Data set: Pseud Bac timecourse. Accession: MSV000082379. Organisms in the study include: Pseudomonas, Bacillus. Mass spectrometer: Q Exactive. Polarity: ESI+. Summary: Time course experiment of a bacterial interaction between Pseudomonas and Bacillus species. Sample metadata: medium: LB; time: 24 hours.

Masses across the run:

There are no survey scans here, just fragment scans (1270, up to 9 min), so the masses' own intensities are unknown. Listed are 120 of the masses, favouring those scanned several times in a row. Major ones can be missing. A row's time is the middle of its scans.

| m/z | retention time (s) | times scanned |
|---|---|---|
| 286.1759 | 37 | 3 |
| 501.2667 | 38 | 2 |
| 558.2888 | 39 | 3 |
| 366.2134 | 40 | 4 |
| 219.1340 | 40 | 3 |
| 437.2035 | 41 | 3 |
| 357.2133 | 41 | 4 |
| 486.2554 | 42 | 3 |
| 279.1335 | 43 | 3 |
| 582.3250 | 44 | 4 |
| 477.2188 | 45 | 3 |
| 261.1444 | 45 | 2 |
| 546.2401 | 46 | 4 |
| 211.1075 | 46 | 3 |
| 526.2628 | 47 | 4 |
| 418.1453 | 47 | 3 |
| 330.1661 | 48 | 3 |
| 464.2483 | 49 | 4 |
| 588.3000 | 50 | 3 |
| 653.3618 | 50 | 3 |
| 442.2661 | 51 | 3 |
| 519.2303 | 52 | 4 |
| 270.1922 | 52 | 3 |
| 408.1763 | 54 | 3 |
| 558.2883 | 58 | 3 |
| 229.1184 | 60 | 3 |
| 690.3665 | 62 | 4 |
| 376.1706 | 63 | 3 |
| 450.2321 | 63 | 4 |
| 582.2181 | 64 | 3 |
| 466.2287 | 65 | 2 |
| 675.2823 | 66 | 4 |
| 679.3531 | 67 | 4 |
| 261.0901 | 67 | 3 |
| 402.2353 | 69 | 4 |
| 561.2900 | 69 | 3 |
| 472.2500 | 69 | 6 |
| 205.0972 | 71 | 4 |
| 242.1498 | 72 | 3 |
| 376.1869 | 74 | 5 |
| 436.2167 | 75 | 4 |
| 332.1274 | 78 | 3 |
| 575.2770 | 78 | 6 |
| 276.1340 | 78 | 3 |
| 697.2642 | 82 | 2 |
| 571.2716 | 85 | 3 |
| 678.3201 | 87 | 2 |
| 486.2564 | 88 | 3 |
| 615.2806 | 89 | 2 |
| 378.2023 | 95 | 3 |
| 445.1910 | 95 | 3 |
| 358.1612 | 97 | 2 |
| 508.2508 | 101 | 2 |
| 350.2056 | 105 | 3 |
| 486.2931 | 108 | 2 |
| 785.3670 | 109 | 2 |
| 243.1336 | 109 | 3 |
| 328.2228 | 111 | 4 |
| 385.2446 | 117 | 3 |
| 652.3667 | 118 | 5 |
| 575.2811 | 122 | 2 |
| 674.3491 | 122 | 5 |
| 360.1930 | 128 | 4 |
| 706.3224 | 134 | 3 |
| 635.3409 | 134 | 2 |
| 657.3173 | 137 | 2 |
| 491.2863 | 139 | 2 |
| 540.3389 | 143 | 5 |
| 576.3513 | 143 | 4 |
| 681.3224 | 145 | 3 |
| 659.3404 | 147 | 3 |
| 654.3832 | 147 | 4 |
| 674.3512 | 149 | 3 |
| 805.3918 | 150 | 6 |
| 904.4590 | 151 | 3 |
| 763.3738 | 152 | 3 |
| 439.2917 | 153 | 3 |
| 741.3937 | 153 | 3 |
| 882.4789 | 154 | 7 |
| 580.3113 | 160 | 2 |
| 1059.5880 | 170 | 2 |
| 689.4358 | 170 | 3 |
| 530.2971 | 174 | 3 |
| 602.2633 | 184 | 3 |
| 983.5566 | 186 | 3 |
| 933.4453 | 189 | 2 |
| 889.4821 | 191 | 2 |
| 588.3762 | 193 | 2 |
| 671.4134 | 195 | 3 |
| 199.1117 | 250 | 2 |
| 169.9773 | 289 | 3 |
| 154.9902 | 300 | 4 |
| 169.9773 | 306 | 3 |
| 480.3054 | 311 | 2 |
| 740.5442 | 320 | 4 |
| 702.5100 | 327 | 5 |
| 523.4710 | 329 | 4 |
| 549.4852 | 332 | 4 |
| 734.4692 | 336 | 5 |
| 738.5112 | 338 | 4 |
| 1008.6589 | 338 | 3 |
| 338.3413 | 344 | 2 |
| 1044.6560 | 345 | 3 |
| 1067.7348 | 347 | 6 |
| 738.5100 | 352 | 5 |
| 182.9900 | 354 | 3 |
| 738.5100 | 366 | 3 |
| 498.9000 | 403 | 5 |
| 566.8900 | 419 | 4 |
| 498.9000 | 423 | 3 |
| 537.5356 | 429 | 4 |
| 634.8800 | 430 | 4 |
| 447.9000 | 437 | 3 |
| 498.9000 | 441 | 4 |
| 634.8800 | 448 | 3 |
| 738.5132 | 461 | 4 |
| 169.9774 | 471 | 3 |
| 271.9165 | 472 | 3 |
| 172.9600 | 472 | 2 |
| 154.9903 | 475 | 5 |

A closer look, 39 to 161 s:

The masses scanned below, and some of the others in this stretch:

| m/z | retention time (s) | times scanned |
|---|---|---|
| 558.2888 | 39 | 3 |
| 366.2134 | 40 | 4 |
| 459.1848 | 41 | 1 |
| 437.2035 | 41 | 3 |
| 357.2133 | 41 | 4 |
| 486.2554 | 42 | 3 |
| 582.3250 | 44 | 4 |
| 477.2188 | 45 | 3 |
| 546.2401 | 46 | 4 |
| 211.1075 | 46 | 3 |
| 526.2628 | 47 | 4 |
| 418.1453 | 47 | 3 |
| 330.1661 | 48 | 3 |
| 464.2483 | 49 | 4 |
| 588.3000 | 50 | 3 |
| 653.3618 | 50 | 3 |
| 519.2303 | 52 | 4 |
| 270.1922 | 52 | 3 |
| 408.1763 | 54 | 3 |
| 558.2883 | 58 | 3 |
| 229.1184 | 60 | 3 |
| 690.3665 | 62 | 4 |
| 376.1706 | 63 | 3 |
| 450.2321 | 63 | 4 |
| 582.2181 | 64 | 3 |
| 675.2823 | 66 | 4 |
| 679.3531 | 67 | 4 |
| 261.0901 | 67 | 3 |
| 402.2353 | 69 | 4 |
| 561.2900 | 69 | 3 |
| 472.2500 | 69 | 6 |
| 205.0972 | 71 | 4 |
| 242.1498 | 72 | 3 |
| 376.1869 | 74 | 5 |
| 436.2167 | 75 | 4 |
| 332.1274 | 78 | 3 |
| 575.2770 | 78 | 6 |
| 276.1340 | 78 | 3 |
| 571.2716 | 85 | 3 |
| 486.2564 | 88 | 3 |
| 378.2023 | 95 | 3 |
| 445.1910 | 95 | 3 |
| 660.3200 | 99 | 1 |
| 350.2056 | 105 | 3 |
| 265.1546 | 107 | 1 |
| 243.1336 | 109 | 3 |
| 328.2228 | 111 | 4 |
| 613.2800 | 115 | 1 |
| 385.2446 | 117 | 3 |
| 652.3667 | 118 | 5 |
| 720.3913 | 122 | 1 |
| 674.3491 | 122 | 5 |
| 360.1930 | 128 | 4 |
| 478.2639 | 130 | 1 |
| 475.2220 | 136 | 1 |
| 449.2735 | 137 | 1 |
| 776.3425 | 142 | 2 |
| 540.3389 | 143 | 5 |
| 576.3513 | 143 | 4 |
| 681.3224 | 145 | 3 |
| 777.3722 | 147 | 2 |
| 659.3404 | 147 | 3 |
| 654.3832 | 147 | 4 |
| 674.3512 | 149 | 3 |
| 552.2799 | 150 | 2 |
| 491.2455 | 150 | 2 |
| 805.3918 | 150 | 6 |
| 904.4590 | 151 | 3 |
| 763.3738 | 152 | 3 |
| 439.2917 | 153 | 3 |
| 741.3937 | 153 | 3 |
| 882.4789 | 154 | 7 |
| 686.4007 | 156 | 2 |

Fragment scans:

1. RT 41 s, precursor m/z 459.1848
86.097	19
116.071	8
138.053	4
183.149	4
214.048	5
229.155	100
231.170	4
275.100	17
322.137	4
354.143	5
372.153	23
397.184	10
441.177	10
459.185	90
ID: Ion C20H28N4NaO7+, likely [M+Na]+ of C20H28N4O7; structure open. Class: Polypeptides.
Fragment ions:
m/z 86.097 C5H12N+
m/z 116.071 C5H10NO2+
m/z 183.149 C10H19N2O+
m/z 214.048 C10H9NNaO3+
m/z 229.155 C11H21N2O3+
m/z 275.100 C12H16N2NaO4+ (C8H12N2O3 lost)
m/z 322.137 C13H21N3NaO5+ (C7H7NO2 lost)
m/z 354.143 C17H21N3NaO4+ (C3H7NO3 lost)
m/z 372.153 C17H23N3NaO5+ (C3H5NO2 lost)
m/z 397.184 C19H26N4NaO4+ (CH2O3 lost)
m/z 459.185 precursor

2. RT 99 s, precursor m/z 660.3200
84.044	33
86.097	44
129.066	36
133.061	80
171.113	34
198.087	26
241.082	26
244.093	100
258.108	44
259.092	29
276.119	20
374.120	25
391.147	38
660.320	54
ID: Ion C27H46N7O12+, likely [M+H]+ of C27H45N7O12; structure open.
Fragment ions:
m/z 84.044 C4H6NO+
m/z 86.097 C5H12N+
m/z 129.066 C5H9N2O2+
m/z 133.061 C4H9N2O3+
m/z 171.113 C8H15N2O2+
m/z 198.087 C8H12N3O3+
m/z 241.082 C10H13N2O5+
m/z 244.093 C9H14N3O5+
m/z 258.108 C10H16N3O5+
m/z 259.092 C10H15N2O6+
m/z 276.119 C10H18N3O6+
m/z 374.120 C14H20N3O9+
m/z 391.147 C14H23N4O9+
m/z 660.320 precursor

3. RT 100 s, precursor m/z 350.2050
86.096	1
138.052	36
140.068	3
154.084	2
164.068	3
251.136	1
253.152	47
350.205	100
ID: Ion formula C16H29N3NaO4+; adduct and structure open. May be an in-source fragment.
Fragment ions:
m/z 138.052 C5H9NNaO2+
m/z 140.068 C5H11NNaO2+
m/z 154.084 C6H13NNaO2+ (C10H16N2O2 lost)
m/z 164.068 C7H11NNaO2+ (C9H18N2O2 lost)
m/z 253.152 C11H22N2NaO3+ (C5H7NO lost)
m/z 350.205 precursor

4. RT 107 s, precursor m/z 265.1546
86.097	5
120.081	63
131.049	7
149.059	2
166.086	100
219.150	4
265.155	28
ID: Ion C14H21N2O3+, likely [M+H]+ of C14H20N2O3; structure open. Class: Carboxylic acids and derivatives.
Fragment ions:
m/z 86.097 C5H12N+ (C9H9NO3 lost)
m/z 120.081 C8H10N+ (C6H11NO3 lost)
m/z 131.049 C9H7O+ (C5H14N2O2 lost)
m/z 166.086 C9H12NO2+ (C5H9NO lost)
m/z 219.150 C13H19N2O+ (CH2O2 lost)
m/z 265.155 precursor

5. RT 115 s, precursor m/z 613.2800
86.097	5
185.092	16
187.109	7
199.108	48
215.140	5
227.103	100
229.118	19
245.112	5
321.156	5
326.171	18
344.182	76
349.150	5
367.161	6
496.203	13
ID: Ion C26H41N6O11+, likely [M+H]+ of C26H40N6O11; structure open.
Fragment ions:
m/z 86.097 C5H12N+
m/z 185.092 C8H13N2O3+
m/z 187.109 C8H15N2O3+
m/z 199.108 C9H15N2O3+
m/z 227.103 C10H15N2O4+
m/z 229.118 C10H17N2O4+
m/z 245.112 C10H17N2O5+
m/z 326.171 C15H24N3O5+
m/z 344.182 C15H26N3O6+
m/z 496.203 C21H30N5O9+ (C5H11NO2 lost)
Candidates for C26H40N6O11 [M+H]+, with the chance of each:
CC(NC(=O)C1CCC(=O)N1)C(=O)NC(CO)C(=O)N1CCCC1C(=O)NC(CCC(=O)O)C(=O)NC(C(=O)O)C(C)C (in silico) 0.13
something else 0.87

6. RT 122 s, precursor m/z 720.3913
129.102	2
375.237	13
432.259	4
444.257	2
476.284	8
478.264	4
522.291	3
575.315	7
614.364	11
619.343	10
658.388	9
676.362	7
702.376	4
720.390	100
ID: Ion C32H55N7NaO10+, likely [M+Na]+ of C32H55N7O10; structure open.
Fragment ions:
m/z 129.102 C6H13N2O+
m/z 575.315 C26H44N6NaO7+ (C6H11NO3 lost)
m/z 676.362 C30H51N7NaO9+ (C2H4O lost)
m/z 720.390 precursor

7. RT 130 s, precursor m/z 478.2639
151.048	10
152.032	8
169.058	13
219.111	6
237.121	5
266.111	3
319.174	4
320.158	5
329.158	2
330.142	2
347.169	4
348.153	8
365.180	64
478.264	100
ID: Ion C21H37N5NaO6+, likely [M+Na]+ of C21H37N5O6; structure open.
Fragment ions:
m/z 151.048 C5H8N2NaO2+
m/z 152.032 C5H7NNaO3+
m/z 169.058 C5H10N2NaO3+
m/z 219.111 C10H16N2NaO2+
m/z 237.121 C10H18N2NaO3+
m/z 266.111 C10H17N3NaO4+
m/z 319.174 C14H24N4NaO3+ (C7H13NO3 lost)
m/z 320.158 C14H23N3NaO4+ (C7H14N2O2 lost)
m/z 347.169 C15H24N4NaO4+ (C6H13NO2 lost)
m/z 348.153 C15H23N3NaO5+ (C6H14N2O lost)
m/z 365.180 C15H26N4NaO5+ (C6H11NO lost)
m/z 478.264 precursor

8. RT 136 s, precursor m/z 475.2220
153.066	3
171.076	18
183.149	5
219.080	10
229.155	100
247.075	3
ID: Ion formula C20H35N4O7S+; adduct and structure open.
Fragment ions:
m/z 171.076 C7H11N2O3+
m/z 183.149 C10H19N2O+
m/z 229.155 C11H21N2O3+

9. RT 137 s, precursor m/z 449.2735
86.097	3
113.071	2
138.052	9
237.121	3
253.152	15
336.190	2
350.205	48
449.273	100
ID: Ion C21H38N4NaO5+, likely [M+Na]+ of C21H38N4O5; structure open.
Fragment ions:
m/z 86.097 C5H12N+
m/z 138.052 C5H9NNaO2+
m/z 237.121 C10H18N2NaO3+
m/z 253.152 C11H22N2NaO3+ (C10H16N2O2 lost)
m/z 350.205 C16H29N3NaO4+ (C5H9NO lost)
m/z 449.273 precursor
Candidates for C21H38N4O5 [M+Na]+, with the chance of each:
CCC(C)C(NC(=O)C(N)C(C)C)C(=O)N1CCCC1C(=O)NC(C(=O)O)C(C)C (in silico) 0.06
CCC(C)C(N)C(=O)NC(C(=O)N1CCCC1C(=O)NC(C(=O)O)C(C)C)C(C)C (in silico) 0.04
CC(C)CC(NC(=O)C(N)C(C)C)C(=O)N1CCCC1C(=O)NC(C(=O)O)C(C)C 0.04
something else 0.86

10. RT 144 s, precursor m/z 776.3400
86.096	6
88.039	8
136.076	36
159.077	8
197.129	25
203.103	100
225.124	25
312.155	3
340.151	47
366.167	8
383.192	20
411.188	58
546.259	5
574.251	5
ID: Fragments with one fitting formula: 159.077 C6H11N2O3+, 136.076 C8H10NO+, 88.039 C3H6NO2+, 86.096 C5H12N+. Possible markers: 136.076 (tyrosine immonium).

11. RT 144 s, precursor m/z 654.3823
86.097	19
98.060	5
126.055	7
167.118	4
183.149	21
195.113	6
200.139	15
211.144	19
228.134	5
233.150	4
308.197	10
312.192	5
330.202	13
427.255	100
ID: [M+H]+ of C30H51N7O9; a weak lead is CCC(C)C(NC(=O)C(N)CC(N)=O)C(=O)N1CCCC1C(=O)N1CCCC1C(=O)NC(CC(C)C)C(=O)NC(C(=O)O)C(C)O or something close to it.
Fragment ions:
m/z 86.097 C5H12N+
m/z 98.060 C5H8NO+
m/z 126.055 C6H8NO2+
m/z 183.149 C10H19N2O+
m/z 195.113 C10H15N2O2+
m/z 200.139 C9H18N3O2+
m/z 211.144 C11H19N2O2+
m/z 228.134 C10H18N3O3+
m/z 308.197 C16H26N3O3+
m/z 312.192 C15H26N3O4+
m/z 330.202 C15H28N3O5+
m/z 427.255 C20H35N4O6+

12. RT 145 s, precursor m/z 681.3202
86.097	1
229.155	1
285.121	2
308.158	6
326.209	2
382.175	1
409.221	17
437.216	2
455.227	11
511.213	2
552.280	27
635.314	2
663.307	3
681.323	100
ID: [M+Na]+ of C32H46N6O9; a weak lead is CC(NC(=O)C(N)C(C)C)C(=O)N1CCCC1C(=O)NC(Cc1ccccc1)C(=O)N1CCCC1C(=O)NC(CCC(=O)O)C(=O)O or something close to it.
Fragment ions:
m/z 285.121 C14H18N2NaO3+
m/z 308.158 C13H23N3NaO4+
m/z 511.213 C19H32N6NaO9+ (C13H14 lost)
m/z 552.280 C27H39N5NaO6+ (C5H7NO3 lost)
m/z 635.314 C31H44N6NaO7+ (CH2O2 lost)
m/z 681.323 precursor
Candidates for C32H46N6O9 [M+Na]+, with the chance of each:
CC(NC(=O)C(N)C(C)C)C(=O)N1CCCC1C(=O)NC(Cc1ccccc1)C(=O)N1CCCC1C(=O)NC(CCC(=O)O)C(=O)O 0.35
something else 0.65

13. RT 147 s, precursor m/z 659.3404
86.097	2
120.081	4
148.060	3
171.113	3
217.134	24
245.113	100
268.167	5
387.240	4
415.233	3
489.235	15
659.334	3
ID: Appears at about the same time as scan 12, and the two masses fit one molecule, C32H46N6O9, as [M+Na]+ there and [M+H]+ here. [M+H]+ of C32H46N6O9; probably CC(NC(=O)C(N)C(C)C)C(=O)N1CCCC1C(=O)NC(Cc1ccccc1)C(=O)N1CCCC1C(=O)NC(CCC(=O)O)C(=O)O or a near isomer.
Fragment ions:
m/z 120.081 C8H10N+
m/z 217.134 C13H17N2O+
m/z 245.113 C10H17N2O5+
m/z 489.235 C24H33N4O7+ (C8H14N2O2 lost)
m/z 659.334 precursor

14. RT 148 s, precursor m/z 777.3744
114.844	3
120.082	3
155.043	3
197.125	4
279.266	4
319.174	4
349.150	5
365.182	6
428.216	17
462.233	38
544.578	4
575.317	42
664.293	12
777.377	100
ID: Ion formula probably C33H54N8NaO12+. This scan alone may not settle the call.
Fragment ions:
m/z 279.266 C17H36NaO+
m/z 777.377 precursor

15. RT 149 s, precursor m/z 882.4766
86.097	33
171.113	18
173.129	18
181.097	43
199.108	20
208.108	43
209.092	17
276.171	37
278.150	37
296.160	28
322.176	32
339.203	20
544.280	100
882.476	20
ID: Fragments with one fitting formula: 173.129 C8H17N2O2+, 171.113 C8H15N2O2+, 86.097 C5H12N+. Possible markers: 86.097 (leucine or isoleucine immonium).

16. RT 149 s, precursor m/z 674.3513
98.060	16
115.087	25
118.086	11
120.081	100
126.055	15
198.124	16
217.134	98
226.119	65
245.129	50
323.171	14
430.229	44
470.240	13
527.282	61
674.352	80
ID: [M+H]+ of C32H47N7O9; probably CC(C)C(NC(=O)C(CO)NC(=O)C(CCC(N)=O)NC(=O)C1CCCN1C(=O)C1CCCN1C(=O)C(N)Cc1ccccc1)C(=O)O or a near isomer.
Fragment ions:
m/z 98.060 C5H8NO+
m/z 115.087 C5H11N2O+
m/z 118.086 C5H12NO2+
m/z 120.081 C8H10N+
m/z 126.055 C6H8NO2+
m/z 198.124 C9H16N3O2+
m/z 217.134 C13H17N2O+
m/z 226.119 C10H16N3O3+
m/z 245.129 C14H17N2O2+
m/z 430.229 C18H32N5O7+
m/z 527.282 C23H39N6O8+ (C9H9NO lost)
m/z 674.352 precursor

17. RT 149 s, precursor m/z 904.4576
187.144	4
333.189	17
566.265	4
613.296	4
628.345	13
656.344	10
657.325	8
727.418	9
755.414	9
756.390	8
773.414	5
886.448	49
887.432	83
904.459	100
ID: Ion formula probably C42H66N9O11S+. This scan alone may not settle the call.
Fragment ions:
m/z 187.144 C9H19N2O2+
m/z 886.448 C42H64N9O10S+ (H2O lost)
m/z 887.432 C42H63N8O11S+ (NH3 lost)
m/z 904.459 precursor

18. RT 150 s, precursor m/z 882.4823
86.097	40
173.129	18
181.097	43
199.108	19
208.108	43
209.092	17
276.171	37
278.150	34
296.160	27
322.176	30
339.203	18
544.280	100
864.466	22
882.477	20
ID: Fragments with one fitting formula: 173.129 C8H17N2O2+, 86.097 C5H12N+. Possible markers: 86.097 (leucine or isoleucine immonium).

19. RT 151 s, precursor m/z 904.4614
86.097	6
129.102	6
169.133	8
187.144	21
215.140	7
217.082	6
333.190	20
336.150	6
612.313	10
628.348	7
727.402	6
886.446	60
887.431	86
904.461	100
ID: Ion formula probably C42H66N9O11S+. This scan alone may not settle the call.
Fragment ions:
m/z 86.097 C5H12N+
m/z 129.102 C6H13N2O+
m/z 169.133 C9H17N2O+
m/z 187.144 C9H19N2O2+
m/z 215.140 C10H19N2O3+
m/z 333.190 C16H29O7+
m/z 886.446 C42H64N9O10S+ (H2O lost)
m/z 887.431 C42H63N8O11S+ (NH3 lost)
m/z 904.461 precursor

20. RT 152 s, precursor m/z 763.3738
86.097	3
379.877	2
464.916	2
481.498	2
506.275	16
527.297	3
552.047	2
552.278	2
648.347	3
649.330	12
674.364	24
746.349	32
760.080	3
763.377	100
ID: Ion C36H52N8NaO9+, likely [M+Na]+ of C36H52N8O9; structure open.
Fragment ions:
m/z 86.097 C5H12N+
m/z 648.347 C32H47N7NaO6+ (C4H5NO3 lost)
m/z 746.349 C36H49N7NaO9+ (NH3 lost)
m/z 763.377 precursor

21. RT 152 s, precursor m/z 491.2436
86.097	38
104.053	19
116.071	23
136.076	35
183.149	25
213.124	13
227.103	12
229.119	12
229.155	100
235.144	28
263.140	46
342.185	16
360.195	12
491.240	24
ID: Fragments with one fitting formula: 136.076 C8H10NO+, 116.071 C5H10NO2+, 86.097 C5H12N+. Possible markers: 136.076 (tyrosine immonium), 86.097 (leucine or isoleucine immonium).

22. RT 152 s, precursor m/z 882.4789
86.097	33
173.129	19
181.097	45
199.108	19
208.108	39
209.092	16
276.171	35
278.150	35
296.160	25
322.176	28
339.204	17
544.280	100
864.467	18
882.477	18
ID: Neutral losses: H2O to 864.467. Fragments with one fitting formula: 173.129 C8H17N2O2+, 86.097 C5H12N+. Possible markers: 86.097 (leucine or isoleucine immonium).

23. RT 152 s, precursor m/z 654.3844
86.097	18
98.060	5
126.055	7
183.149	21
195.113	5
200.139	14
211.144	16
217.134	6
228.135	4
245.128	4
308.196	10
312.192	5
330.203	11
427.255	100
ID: Ion C30H52N7O9+, likely [M+H]+ of C30H51N7O9; structure open. This scan alone may not settle the call.
Fragment ions:
m/z 86.097 C5H12N+
m/z 98.060 C5H8NO+
m/z 126.055 C6H8NO2+
m/z 183.149 C10H19N2O+
m/z 195.113 C10H15N2O2+
m/z 200.139 C9H18N3O2+
m/z 211.144 C11H19N2O2+
m/z 217.134 C13H17N2O+
m/z 228.135 C10H18N3O3+
m/z 308.196 C16H26N3O3+
m/z 312.192 C15H26N3O4+
m/z 427.255 C20H35N4O6+
Candidates for C30H51N7O9 [M+H]+, with the chance of each:
CCC(C)C(NC(=O)C(N)CC(N)=O)C(=O)N1CCCC1C(=O)N1CCCC1C(=O)NC(CC(C)C)C(=O)NC(C(=O)O)C(C)O 0.42
CC(C)CC(NC(=O)C1CCCN1C(=O)C1CCCN1C(=O)C(CC(C)C)NC(=O)C(N)CC(N)=O)C(=O)NC(C(=O)O)C(C)O 0.05
something else 0.53

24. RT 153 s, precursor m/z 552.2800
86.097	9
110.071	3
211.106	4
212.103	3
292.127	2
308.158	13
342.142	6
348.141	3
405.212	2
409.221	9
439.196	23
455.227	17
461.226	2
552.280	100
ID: Ion C27H39N5NaO6+, likely [M+Na]+ of C27H39N5O6; structure open.
Fragment ions:
m/z 86.097 C5H12N+
m/z 110.071 C5H8N3+
m/z 211.106 C8H16N2NaO3+
m/z 212.103 C9H14N3O3+
m/z 292.127 C12H19N3NaO4+
m/z 308.158 C13H23N3NaO4+
m/z 342.142 C16H21N3NaO4+
m/z 348.141 C16H23NNaO6+
m/z 409.221 C21H30N4NaO3+ (C6H9NO3 lost)
m/z 439.196 C21H28N4NaO5+ (C6H11NO lost)
m/z 455.227 C22H32N4NaO5+ (C5H7NO lost)
m/z 552.280 precursor

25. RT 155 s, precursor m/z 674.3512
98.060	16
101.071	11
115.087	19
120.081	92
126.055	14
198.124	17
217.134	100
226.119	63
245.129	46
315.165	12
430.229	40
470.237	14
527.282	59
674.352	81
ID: [M+H]+ of C32H47N7O9; probably CC(C)C(NC(=O)C(CO)NC(=O)C(CCC(N)=O)NC(=O)C1CCCN1C(=O)C1CCCN1C(=O)C(N)Cc1ccccc1)C(=O)O or a near isomer.
Fragment ions:
m/z 98.060 C5H8NO+
m/z 101.071 C4H9N2O+
m/z 115.087 C5H11N2O+
m/z 120.081 C8H10N+
m/z 126.055 C6H8NO2+
m/z 198.124 C9H16N3O2+
m/z 217.134 C13H17N2O+
m/z 226.119 C10H16N3O3+
m/z 245.129 C14H17N2O2+
m/z 430.229 C18H32N5O7+
m/z 470.237 C19H32N7O7+
m/z 527.282 C23H39N6O8+ (C9H9NO lost)
m/z 674.352 precursor

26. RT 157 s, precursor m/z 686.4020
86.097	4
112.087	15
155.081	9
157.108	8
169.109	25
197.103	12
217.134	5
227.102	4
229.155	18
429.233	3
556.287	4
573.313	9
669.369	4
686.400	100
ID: [M+H]+ of C33H51N9O7; a weak lead is CCC(C)C(NC(=O)C1CCCN1C(=O)C(Cc1ccccc1)NC(=O)C1CCCN1C(=O)CNC(=O)C(N)CCCNC(=N)N)C(=O)O or something close to it.
Fragment ions:
m/z 86.097 C5H12N+
m/z 112.087 C5H10N3+
m/z 155.081 C7H11N2O2+
m/z 157.108 C6H13N4O+
m/z 169.109 C7H13N4O+
m/z 197.103 C8H13N4O2+
m/z 217.134 C13H17N2O+
m/z 227.102 C10H15N2O4+
m/z 229.155 C11H21N2O3+
m/z 556.287 C27H38N7O6+ (C6H14N2O lost)
m/z 573.313 C27H41N8O6+ (C6H11NO lost)
m/z 686.400 precursor

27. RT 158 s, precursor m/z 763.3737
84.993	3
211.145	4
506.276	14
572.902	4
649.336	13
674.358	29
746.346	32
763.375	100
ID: Ion C36H52N8NaO9+, likely [M+Na]+ of C36H52N8O9; structure open.
Fragment ions:
m/z 211.145 C11H19N2O2+
m/z 649.336 C34H45N6O7+ (C2H7N2NaO2 lost)
m/z 746.346 C36H49N7NaO9+ (NH3 lost)
m/z 763.375 precursor

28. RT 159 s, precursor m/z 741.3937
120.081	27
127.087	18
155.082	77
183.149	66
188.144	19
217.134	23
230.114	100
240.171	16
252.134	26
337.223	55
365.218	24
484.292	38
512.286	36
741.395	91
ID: Comes out with scan 20, and together they fit one molecule, C36H52N8O9, as [M+Na]+ there and [M+H]+ here. The ion is then C36H53N8O9+.
Fragment ions:
m/z 120.081 C8H10N+
m/z 127.087 C6H11N2O+
m/z 155.082 C7H11N2O2+
m/z 183.149 C10H19N2O+
m/z 188.144 C13H18N+
m/z 217.134 C13H17N2O+
m/z 230.114 C9H16N3O4+
m/z 240.171 C12H22N3O2+
m/z 252.134 C12H18N3O3+
m/z 741.395 precursor
Candidates for C36H52N8O9 [M+H]+, with the chance of each:
CCC(C)C(NC(=O)C1CCCN1C(=O)CNC(=O)C1CCCN1C(=O)C(N)Cc1ccccc1)C(=O)N1CCCC1C(=O)NC(CC(N)=O)C(=O)O 0.47
something else 0.53

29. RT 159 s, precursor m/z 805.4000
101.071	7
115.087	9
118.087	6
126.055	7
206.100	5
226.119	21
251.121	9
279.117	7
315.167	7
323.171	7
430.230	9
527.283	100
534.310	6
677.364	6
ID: Fragments with one fitting formula: 126.055 C6H8NO2+, 118.087 C5H12NO2+, 115.087 C5H11N2O+, 101.071 C4H9N2O+.

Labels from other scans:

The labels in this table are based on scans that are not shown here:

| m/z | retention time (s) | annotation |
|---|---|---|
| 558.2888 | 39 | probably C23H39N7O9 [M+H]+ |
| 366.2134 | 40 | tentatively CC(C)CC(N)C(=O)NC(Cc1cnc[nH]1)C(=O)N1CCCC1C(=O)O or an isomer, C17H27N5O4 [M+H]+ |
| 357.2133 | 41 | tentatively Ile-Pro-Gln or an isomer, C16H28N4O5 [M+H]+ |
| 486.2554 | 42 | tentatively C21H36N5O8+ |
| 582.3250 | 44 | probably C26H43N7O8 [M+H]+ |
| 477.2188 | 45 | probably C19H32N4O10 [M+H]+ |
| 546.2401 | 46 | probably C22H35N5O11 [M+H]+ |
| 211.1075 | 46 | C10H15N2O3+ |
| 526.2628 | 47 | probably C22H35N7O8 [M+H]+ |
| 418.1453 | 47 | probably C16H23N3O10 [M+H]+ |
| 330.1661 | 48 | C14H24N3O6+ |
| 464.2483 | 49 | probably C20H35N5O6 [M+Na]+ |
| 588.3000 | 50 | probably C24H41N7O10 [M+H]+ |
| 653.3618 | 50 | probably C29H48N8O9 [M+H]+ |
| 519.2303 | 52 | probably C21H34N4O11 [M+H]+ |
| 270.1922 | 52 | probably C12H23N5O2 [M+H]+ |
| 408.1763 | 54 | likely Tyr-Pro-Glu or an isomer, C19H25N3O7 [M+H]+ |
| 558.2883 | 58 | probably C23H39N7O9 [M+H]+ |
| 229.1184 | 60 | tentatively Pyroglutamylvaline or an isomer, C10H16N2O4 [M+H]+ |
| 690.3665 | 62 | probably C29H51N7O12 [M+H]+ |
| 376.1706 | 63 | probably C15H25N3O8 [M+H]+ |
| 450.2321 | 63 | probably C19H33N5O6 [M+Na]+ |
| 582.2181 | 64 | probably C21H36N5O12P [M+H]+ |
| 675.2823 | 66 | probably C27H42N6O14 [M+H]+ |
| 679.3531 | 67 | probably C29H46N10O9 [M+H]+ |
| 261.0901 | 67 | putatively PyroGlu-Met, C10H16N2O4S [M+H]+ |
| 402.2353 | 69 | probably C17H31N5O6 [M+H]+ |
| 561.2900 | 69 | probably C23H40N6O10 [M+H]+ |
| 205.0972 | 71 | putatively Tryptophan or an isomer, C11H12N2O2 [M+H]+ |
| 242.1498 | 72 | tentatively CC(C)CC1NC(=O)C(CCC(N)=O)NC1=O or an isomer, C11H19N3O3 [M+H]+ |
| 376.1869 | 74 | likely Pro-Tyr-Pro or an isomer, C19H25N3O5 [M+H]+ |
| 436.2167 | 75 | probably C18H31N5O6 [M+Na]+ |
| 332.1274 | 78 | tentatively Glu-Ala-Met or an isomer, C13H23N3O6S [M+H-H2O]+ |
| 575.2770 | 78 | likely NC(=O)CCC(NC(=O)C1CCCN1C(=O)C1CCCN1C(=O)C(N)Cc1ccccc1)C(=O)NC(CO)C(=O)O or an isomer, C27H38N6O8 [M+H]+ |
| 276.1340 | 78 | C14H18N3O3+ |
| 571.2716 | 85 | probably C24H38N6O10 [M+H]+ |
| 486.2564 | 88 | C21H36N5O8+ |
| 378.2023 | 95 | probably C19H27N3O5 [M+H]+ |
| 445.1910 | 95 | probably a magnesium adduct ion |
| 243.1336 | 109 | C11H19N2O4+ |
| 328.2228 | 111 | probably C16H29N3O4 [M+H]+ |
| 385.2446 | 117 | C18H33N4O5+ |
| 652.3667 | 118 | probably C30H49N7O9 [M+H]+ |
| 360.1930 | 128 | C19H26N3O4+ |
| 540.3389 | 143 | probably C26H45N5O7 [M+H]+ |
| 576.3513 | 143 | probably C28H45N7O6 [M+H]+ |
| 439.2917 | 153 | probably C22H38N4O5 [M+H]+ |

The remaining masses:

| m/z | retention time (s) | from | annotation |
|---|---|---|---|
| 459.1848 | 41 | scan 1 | probably C20H28N4O7 [M+Na]+ |
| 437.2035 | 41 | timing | probably [M+H]+ of the molecule that gives 459.1848 (C20H28N4O7) |
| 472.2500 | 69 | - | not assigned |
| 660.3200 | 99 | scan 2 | probably C27H45N7O12 [M+H]+ |
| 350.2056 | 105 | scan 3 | C16H29N3NaO4+ |
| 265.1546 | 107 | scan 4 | probably C14H20N2O3 [M+H]+ |
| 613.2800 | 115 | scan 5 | probably C26H40N6O11 [M+H]+ |
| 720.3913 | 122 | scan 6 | probably C32H55N7O10 [M+Na]+ |
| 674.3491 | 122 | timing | probably [M+Na]+ of the molecule that gives 652.3667 (C30H49N7O9) |
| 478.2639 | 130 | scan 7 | probably C21H37N5O6 [M+Na]+ |
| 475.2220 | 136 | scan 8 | C20H35N4O7S+ |
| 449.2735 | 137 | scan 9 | probably C21H38N4O5 [M+Na]+ |
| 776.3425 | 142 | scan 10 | not assigned |
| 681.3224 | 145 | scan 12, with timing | probably [M+Na]+ of the molecule that gives 659.3404 (C32H46N6O9) |
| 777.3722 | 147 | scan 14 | tentatively C33H54N8NaO12+ |
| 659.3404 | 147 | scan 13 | likely CC(NC(=O)C(N)C(C)C)C(=O)N1CCCC1C(=O)NC(Cc1ccccc1)C(=O)N1CCCC1C(=O)NC(CCC(=O)O)C(=O)O or an isomer, C32H46N6O9 [M+H]+ |
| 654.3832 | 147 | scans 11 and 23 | tentatively CCC(C)C(NC(=O)C(N)CC(N)=O)C(=O)N1CCCC1C(=O)N1CCCC1C(=O)NC(CC(C)C)C(=O)NC(C(=O)O)C(C)O or an isomer, C30H51N7O9 [M+H]+ |
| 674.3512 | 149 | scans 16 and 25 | likely CC(C)C(NC(=O)C(CO)NC(=O)C(CCC(N)=O)NC(=O)C1CCCN1C(=O)C1CCCN1C(=O)C(N)Cc1ccccc1)C(=O)O or an isomer, C32H47N7O9 [M+H]+ |
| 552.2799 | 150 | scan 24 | probably C27H39N5O6 [M+Na]+ |
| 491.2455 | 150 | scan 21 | not assigned |
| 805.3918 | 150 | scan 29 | not assigned |
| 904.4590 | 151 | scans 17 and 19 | tentatively C42H66N9O11S+ |
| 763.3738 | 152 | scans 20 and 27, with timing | probably [M+Na]+ of the molecule that gives 741.3937 (C36H52N8O9) |
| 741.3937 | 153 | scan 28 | probably C36H52N8O9 [M+H]+ |
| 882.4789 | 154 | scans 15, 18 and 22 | not assigned |
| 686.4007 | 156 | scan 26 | tentatively CCC(C)C(NC(=O)C1CCCN1C(=O)C(Cc1ccccc1)NC(=O)C1CCCN1C(=O)CNC(=O)C(N)CCCNC(=N)N)C(=O)O or an isomer, C33H51N9O7 [M+H]+ |

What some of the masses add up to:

- At 41 s, 2 masses probably come from one molecule, C20H28N4O7: 459.1848 [M+Na]+ and 437.2035 [M+H]+.
- At 118 s, 2 masses probably come from one molecule, C30H49N7O9: 652.3667 [M+H]+ and 674.3491 [M+Na]+.
- At 147 s, 2 masses probably come from one molecule, likely CC(NC(=O)C(N)C(C)C)C(=O)N1CCCC1C(=O)NC(Cc1ccccc1)C(=O)N1CCCC1C(=O)NC(CCC(=O)O)C(=O)O or an isomer (C32H46N6O9): 659.3404 [M+H]+ and 681.3224 [M+Na]+.
- At 153 s, 2 masses probably come from one molecule, C36H52N8O9: 741.3937 [M+H]+ and 763.3738 [M+Na]+.